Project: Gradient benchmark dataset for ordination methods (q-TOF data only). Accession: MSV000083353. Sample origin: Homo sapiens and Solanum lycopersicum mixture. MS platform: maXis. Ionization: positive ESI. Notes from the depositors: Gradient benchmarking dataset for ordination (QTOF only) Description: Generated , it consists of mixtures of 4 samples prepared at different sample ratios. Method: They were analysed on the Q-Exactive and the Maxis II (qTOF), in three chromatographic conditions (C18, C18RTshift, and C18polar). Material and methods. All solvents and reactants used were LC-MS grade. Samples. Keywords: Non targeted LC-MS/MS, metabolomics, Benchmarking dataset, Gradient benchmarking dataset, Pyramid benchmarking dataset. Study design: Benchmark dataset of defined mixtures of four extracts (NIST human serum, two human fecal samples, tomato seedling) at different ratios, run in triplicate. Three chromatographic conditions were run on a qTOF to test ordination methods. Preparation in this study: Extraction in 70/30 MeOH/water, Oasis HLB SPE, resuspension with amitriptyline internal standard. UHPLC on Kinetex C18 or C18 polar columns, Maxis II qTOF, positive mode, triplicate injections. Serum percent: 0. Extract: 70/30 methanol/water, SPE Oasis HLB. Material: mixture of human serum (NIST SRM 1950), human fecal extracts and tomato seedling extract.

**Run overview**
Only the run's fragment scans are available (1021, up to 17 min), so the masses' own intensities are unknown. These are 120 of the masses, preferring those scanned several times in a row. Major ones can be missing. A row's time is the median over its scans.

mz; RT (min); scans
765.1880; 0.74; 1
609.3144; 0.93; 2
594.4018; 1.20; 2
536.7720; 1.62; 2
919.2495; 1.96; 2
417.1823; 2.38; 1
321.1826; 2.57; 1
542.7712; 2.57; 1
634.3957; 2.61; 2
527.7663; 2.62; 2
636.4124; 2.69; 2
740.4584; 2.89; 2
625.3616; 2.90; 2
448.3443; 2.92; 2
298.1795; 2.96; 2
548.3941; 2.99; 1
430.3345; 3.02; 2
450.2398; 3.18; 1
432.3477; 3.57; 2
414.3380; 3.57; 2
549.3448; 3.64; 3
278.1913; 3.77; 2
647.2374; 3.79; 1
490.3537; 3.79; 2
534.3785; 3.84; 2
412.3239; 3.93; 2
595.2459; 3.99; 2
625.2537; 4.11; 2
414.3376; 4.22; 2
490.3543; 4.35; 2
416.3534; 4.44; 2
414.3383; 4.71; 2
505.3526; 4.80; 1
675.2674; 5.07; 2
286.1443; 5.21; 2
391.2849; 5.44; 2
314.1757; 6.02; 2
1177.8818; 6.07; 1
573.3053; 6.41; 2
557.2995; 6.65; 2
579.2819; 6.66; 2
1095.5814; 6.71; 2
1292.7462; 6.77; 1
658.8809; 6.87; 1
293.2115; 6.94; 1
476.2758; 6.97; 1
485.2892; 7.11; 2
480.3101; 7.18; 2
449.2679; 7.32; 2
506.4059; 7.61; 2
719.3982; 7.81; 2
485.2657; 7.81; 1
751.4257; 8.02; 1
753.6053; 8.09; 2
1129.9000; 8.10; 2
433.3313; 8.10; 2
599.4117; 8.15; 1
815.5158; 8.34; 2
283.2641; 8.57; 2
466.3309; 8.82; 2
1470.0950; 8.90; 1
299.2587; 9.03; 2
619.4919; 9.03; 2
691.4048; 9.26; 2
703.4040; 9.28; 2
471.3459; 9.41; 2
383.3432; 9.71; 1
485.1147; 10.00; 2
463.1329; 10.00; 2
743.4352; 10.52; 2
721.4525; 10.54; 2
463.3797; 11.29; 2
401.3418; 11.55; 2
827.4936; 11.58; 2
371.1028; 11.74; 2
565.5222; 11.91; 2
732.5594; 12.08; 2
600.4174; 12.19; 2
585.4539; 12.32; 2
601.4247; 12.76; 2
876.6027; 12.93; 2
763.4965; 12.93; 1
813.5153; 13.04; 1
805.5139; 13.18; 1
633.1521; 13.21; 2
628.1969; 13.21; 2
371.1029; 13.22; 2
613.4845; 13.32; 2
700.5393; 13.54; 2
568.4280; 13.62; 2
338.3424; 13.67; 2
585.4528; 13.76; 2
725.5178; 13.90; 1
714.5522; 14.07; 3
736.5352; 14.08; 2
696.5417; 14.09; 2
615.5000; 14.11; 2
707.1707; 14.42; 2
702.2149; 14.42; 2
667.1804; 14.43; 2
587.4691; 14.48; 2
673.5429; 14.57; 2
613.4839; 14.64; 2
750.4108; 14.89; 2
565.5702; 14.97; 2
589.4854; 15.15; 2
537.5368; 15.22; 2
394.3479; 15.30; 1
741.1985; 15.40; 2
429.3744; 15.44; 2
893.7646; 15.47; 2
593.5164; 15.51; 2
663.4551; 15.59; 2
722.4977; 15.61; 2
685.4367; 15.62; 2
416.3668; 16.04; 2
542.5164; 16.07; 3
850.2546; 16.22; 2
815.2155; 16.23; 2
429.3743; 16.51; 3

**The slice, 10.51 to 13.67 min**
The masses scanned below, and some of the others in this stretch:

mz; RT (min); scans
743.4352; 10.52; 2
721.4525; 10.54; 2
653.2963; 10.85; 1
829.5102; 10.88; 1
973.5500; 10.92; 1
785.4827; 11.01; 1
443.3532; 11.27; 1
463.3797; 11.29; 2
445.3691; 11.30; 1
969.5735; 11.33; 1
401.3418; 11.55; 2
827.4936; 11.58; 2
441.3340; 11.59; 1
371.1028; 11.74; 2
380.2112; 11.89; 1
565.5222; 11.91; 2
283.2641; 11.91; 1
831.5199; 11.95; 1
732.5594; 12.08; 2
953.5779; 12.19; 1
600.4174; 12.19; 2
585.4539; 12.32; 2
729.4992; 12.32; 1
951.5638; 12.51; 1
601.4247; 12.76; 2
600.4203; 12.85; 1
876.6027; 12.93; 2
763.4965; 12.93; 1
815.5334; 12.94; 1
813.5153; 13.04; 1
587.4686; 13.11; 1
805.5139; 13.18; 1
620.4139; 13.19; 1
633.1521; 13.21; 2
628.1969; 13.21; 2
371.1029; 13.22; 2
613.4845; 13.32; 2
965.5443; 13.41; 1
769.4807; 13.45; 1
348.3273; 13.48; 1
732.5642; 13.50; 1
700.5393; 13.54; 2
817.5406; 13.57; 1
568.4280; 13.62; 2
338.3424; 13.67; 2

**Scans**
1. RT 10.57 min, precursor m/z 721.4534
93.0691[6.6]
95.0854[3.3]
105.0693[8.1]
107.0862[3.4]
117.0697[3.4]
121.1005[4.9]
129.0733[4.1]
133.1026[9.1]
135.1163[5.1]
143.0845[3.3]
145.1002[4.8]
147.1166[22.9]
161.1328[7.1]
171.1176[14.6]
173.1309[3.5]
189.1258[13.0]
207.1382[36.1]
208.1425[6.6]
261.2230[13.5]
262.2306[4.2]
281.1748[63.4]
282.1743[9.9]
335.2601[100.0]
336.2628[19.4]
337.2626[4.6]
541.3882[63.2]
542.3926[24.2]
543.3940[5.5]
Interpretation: Neutral losses: C6H12O6 to 541.3882. Fragments with one fitting formula: 171.1176 C13H15+, 161.1328 C12H17+, 147.1166 C11H15+, 135.1163 C10H15+, 105.0693 C8H9+.

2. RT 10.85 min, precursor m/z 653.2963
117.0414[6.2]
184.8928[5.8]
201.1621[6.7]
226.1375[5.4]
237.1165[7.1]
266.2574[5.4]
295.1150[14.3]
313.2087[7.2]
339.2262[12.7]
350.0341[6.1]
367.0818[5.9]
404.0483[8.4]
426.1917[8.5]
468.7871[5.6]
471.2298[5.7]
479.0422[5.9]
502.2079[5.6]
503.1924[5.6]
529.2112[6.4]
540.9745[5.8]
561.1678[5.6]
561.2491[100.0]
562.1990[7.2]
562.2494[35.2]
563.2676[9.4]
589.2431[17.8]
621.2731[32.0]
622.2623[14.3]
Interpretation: Ion C37H41N4O7+, likely [M+H]+ of C37H40N4O7; structure open. A better scan would help confirm this.
Structure candidates for C37H40N4O7 [M+H]+, most likely first:
C=Cc1c2[nH]c(c1C)C=C1N=C(C(=C(O)C(=O)OC)C3=NC(=CC4=NC(=C2)C(C)=C4CC)C(C)=C3C(=O)OC)C(CCC(=O)OC)C1C, p=10%
C=Cc1c(C)c2cc3nc(c4c5nc(cc6[nH]c(cc1[nH]2)c(C)c6CC)C(C)=C5C(=O)OC4(OC)C(=O)OC)C(CCC(=O)OC)C3C, p=7%
C=CC1=C(C)C2=NC1=Cc1[nH]c(c(CC)c1C)C=C1N=C(C(C(=O)OC)=C1C)C(C(=O)OC)=C1N=C(C2=CO)C(C)C1CCC(=O)OC, p=6%
none of these, p=77%
Peak formulas, by exact mass:
295.1150 = C13H17N3O5+•
426.1917 = C24H28NO6+
503.1924 = C27H27N4O6+
529.2112 = C34H29N2O4+
561.2491 = C34H33N4O4+ loss of C3H8O3
589.2431 = C35H33N4O5+
621.2731 = C36H37N4O6+ loss of CH4O

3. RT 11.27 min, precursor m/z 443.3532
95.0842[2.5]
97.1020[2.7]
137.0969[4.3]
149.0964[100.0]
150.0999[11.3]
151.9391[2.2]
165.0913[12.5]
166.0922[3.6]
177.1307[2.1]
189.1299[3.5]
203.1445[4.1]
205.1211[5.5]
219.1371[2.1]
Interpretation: Ion formula probably C29H47O3+. This ion alone may not settle the call.
Peak formulas, by exact mass:
137.0969 = C9H13O+
149.0964 = C10H13O+
165.0913 = C10H13O2+

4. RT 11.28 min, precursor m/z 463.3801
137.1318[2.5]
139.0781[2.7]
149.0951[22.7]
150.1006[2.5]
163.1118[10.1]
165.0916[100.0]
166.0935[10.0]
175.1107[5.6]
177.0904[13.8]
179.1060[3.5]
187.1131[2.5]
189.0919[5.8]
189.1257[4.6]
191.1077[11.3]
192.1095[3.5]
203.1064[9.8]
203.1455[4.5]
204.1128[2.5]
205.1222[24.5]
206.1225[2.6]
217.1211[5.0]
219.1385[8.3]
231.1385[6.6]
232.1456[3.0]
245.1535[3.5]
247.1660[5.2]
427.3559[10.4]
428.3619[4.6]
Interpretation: Ion C29H51O4+, likely [M+H]+ of C29H50O4; structure open. Likely class: Prenol lipids.
Structure candidates for C29H50O4 [M+H]+, most likely first:
Cc1c(C)c2c(c(C)c1O)CCC(C)(CCCC(C)CCCC(C)(O)CCCC(C)(C)O)O2, p=22%
Cc1c(C)c2c(c(C)c1O)CCC(C)(CCCC(C)CC(O)CC(C)CCCC(C)(C)O)O2, p=5%
CC1=C(C)C(=O)C(CCC(C)(O)CCCC(C)CCCC(C)CCCC(C)CO)=C(C)C1=O, p=4%
none of these, p=69%
Peak formulas, by exact mass:
163.1118 = C11H15O+
165.0916 = C10H13O2+
177.0904 = C11H13O2+
189.0919 = C12H13O2+
203.1064 = C13H15O2+
205.1222 = C13H17O2+
219.1385 = C14H19O2+
231.1385 = C15H19O2+
427.3559 = C29H47O2+ loss of 2 H2O

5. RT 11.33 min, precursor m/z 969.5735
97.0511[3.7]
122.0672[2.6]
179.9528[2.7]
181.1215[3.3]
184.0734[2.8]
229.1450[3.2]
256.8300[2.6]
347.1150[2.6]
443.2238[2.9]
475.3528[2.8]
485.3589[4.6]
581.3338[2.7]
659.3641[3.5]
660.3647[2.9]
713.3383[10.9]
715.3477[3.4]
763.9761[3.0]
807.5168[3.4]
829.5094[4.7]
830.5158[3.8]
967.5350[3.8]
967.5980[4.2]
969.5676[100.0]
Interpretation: Neutral losses: C6H10O5 to 807.5168. Fragments with one fitting formula: 97.0511 C3H5N4+.

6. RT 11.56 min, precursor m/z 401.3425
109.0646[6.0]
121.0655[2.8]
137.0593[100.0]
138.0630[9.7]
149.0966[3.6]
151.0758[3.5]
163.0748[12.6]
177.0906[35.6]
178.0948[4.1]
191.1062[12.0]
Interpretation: The ion is C27H45O2+. Likely class: Prenol lipids.
Peak formulas, by exact mass:
109.0646 = C7H9O+
137.0593 = C8H9O2+
163.0748 = C10H11O2+
177.0906 = C11H13O2+
191.1062 = C12H15O2+

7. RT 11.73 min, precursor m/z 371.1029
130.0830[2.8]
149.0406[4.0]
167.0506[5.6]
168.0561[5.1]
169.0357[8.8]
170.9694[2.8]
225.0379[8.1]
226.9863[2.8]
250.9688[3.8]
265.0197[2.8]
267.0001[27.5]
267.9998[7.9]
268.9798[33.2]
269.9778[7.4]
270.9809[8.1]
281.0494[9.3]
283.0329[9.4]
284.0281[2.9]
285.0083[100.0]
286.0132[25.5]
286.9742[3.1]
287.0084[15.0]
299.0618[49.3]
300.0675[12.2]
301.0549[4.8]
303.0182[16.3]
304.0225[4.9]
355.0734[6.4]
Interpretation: Reads as siloxane background ion.

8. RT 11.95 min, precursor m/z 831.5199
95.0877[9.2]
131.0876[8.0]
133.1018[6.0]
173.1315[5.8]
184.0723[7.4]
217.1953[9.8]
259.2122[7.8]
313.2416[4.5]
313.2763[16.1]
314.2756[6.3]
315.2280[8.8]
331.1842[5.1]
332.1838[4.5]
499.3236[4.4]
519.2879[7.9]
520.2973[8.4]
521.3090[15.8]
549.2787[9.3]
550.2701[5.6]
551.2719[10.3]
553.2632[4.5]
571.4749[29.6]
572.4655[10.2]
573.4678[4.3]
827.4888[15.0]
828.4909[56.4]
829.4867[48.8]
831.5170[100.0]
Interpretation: Fragments with one fitting formula: 133.1018 C10H13+.

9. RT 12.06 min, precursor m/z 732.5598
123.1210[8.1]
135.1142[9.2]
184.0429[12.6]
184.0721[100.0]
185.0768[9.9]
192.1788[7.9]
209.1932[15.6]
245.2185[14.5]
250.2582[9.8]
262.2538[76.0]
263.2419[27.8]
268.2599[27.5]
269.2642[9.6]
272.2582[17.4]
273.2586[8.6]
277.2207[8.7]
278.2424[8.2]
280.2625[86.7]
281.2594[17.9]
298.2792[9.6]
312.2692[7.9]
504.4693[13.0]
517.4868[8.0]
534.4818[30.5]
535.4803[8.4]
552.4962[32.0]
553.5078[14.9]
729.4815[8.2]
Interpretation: Lipid: PC 32:1 (C40H78NO8P, [M+H]+).
Peak formulas, by exact mass:
262.2538 = C18H32N+
272.2582 = C16H34NO2+
280.2625 = C18H34NO+
312.2692 = C22H34N+
552.4962 = C34H66NO4+

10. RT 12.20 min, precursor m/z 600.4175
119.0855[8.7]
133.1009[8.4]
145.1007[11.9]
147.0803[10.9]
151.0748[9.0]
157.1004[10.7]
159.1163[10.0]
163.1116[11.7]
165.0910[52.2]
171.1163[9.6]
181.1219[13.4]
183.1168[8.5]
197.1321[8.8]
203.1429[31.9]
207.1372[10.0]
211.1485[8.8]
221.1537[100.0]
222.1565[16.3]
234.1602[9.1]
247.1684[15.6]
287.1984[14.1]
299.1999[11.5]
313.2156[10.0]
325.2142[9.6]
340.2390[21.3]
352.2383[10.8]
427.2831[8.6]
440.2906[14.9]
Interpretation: Fragments with one fitting formula: 171.1163 C13H15+, 163.1116 C11H15O+, 159.1163 C12H15+, 145.1007 C11H13+, 133.1009 C10H13+, 119.0855 C9H11+.

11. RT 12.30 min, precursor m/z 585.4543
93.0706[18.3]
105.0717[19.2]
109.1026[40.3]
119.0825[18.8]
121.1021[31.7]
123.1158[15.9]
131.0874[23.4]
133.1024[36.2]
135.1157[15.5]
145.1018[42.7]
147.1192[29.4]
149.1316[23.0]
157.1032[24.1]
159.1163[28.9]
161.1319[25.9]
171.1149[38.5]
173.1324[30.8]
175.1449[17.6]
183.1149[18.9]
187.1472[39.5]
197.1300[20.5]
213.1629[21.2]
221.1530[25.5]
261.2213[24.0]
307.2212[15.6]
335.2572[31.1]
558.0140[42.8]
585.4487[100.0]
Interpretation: The ion is C37H61O5+. A better scan would help confirm this.

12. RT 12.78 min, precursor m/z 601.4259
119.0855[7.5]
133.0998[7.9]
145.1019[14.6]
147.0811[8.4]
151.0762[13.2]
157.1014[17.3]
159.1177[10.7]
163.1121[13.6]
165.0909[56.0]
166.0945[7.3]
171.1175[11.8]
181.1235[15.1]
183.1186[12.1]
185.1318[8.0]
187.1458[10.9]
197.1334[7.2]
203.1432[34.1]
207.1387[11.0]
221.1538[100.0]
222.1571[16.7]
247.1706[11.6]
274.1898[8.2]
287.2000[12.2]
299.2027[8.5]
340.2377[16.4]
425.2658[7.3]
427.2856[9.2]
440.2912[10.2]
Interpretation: Ion formula probably C40H57O4+.
Peak formulas, by exact mass:
119.0855 = C9H11+
145.1019 = C11H13+
147.0811 = C10H11O+
151.0762 = C9H11O2+
157.1014 = C12H13+
159.1177 = C12H15+
163.1121 = C11H15O+
165.0909 = C10H13O2+
171.1175 = C13H15+
185.1318 = C14H17+
197.1334 = C15H17+
203.1432 = C14H19O+
207.1387 = C13H19O2+
221.1538 = C14H21O2+
287.2000 = C19H27O2+
427.2856 = C27H39O4+
440.2912 = C28H40O4+•

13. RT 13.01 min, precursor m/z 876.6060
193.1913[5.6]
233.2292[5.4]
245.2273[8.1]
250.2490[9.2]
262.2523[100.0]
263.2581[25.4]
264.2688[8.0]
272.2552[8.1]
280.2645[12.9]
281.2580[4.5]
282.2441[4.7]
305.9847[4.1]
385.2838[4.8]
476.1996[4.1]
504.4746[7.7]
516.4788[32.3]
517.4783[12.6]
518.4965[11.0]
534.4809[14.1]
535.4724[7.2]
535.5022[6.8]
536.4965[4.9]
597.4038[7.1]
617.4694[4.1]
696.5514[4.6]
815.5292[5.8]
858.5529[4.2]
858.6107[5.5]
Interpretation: A weak lead: Hex2Cer 34:2;O3, C46H85NO14, [M+H]+. A better scan would help confirm this.
Peak formulas, by exact mass:
245.2273 = C18H29+
262.2523 = C18H32N+
264.2688 = C18H34N+
280.2645 = C18H34NO+
516.4788 = C34H62NO2+
535.4724 = C34H63O4+

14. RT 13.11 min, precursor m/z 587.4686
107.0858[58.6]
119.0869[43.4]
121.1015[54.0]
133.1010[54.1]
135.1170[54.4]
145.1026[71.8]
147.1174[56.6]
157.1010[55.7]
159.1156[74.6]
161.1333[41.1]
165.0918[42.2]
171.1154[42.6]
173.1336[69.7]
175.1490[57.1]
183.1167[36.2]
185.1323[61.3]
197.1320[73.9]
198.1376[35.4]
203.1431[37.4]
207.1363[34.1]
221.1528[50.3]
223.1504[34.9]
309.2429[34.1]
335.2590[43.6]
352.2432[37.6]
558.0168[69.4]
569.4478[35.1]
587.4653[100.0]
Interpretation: Ion formula probably C37H63O5+. The call may need more than this one scan.
Peak formulas, by exact mass:
107.0858 = C8H11+
121.1015 = C9H13+
133.1010 = C10H13+
135.1170 = C10H15+
147.1174 = C11H15+
157.1010 = C12H13+
161.1333 = C12H17+
165.0918 = C10H13O2+
175.1490 = C13H19+
183.1167 = C14H15+
185.1323 = C14H17+
197.1320 = C15H17+
203.1431 = C14H19O+
221.1528 = C14H21O2+
309.2429 = C19H33O3+
335.2590 = C21H35O3+
587.4653 = precursor

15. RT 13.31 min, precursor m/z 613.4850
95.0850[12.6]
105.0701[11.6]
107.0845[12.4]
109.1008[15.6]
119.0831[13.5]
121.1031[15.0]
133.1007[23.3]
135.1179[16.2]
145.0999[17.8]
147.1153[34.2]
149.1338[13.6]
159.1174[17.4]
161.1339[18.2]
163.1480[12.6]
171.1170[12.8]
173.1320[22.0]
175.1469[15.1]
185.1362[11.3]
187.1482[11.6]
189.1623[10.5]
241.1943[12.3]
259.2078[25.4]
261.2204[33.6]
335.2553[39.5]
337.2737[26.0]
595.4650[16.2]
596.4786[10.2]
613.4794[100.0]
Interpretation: The ion is C39H65O5+. A better scan would help confirm this.

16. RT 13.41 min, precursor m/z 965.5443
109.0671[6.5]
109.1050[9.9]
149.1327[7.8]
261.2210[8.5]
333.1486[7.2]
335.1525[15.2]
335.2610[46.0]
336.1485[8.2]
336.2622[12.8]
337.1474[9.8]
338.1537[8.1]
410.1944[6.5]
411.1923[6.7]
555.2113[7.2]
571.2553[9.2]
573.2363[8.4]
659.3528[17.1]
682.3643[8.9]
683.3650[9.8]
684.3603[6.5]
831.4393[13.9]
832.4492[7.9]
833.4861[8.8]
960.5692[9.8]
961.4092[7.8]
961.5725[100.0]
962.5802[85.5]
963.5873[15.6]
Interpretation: Fragments with one fitting formula: 149.1327 C11H17+.

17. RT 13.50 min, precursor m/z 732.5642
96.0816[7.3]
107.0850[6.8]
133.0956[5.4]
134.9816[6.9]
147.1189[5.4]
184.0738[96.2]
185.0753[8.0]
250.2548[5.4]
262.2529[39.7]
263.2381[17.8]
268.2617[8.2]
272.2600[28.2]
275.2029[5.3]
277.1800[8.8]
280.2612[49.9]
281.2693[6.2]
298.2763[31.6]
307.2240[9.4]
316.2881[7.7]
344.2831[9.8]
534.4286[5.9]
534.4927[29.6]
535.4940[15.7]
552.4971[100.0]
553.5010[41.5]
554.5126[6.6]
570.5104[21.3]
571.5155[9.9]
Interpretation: Neutral losses: C6H10O5 to 570.5104, C6H12O6 to 552.4971. Fragments with one fitting formula: 107.0850 C8H11+.

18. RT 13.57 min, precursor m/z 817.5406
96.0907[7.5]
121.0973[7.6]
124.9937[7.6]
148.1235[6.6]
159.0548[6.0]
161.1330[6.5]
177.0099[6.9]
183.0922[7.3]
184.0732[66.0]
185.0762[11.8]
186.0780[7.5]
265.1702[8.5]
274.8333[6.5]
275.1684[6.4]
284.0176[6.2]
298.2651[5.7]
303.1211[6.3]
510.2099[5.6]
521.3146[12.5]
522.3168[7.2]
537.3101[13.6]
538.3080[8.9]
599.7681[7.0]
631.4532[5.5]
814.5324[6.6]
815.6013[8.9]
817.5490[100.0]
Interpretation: Fragments with one fitting formula: 161.1330 C12H17+, 121.0973 C4H13N2O2+.

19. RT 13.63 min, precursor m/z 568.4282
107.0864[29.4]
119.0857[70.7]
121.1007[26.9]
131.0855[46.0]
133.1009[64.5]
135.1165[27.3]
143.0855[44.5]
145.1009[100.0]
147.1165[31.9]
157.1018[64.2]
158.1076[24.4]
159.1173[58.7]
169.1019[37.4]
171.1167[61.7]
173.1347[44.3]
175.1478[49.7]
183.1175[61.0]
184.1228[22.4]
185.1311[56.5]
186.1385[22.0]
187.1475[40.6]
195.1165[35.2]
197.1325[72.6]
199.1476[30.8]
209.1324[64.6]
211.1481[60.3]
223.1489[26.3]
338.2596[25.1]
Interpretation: Fragments with one fitting formula: 171.1167 C13H15+, 169.1019 C13H13+, 159.1173 C12H15+, 157.1018 C12H13+, 147.1165 C11H15+, 145.1009 C11H13+, 143.0855 C11H11+, 135.1165 C10H15+, 133.1009 C10H13+, 131.0855 C10H11+, 121.1007 C9H13+, 119.0857 C9H11+. Tentative formulas, best first: C38H54N3O+ 0.26.

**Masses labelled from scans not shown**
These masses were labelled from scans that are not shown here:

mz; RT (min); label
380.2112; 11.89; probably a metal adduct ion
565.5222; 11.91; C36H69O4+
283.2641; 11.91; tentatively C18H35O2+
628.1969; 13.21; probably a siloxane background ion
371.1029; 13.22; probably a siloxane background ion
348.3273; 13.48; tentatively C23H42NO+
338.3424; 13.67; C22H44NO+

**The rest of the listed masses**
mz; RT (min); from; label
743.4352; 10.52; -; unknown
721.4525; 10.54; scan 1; unknown
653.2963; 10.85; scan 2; probably C37H40N4O7 [M+H]+
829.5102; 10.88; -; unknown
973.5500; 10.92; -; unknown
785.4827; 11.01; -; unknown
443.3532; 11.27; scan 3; tentatively C29H47O3+
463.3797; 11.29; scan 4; probably C29H50O4 [M+H]+
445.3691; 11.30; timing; probably [M+H-H2O]+ of the molecule that gives 463.3797 (C29H50O4)
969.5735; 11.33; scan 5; unknown
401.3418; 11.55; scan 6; C27H45O2+
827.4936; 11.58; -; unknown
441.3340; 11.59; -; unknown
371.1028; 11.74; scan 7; probably a siloxane background ion
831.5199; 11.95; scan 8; unknown
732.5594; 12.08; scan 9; PC 32:1, C40H78NO8P [M+H]+
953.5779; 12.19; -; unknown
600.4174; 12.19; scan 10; unknown
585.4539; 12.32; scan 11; probably C37H61O5+
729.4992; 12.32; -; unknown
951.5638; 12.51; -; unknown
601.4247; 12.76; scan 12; tentatively C40H57O4+
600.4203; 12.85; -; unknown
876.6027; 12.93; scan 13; tentatively Hex2Cer 34:2;O3, C46H85NO14 [M+H]+
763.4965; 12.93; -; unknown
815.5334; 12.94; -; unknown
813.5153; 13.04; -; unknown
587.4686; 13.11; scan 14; tentatively C37H63O5+
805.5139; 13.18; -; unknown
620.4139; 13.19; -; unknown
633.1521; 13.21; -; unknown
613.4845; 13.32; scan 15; probably C39H65O5+
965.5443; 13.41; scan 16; unknown
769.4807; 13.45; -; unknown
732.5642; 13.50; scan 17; unknown
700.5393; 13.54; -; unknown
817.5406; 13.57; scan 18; unknown
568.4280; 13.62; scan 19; unknown

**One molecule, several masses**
- At 11.29 min, 2 masses probably come from one molecule, C29H50O4: 463.3797 [M+H]+ and 445.3691 [M+H-H2O]+.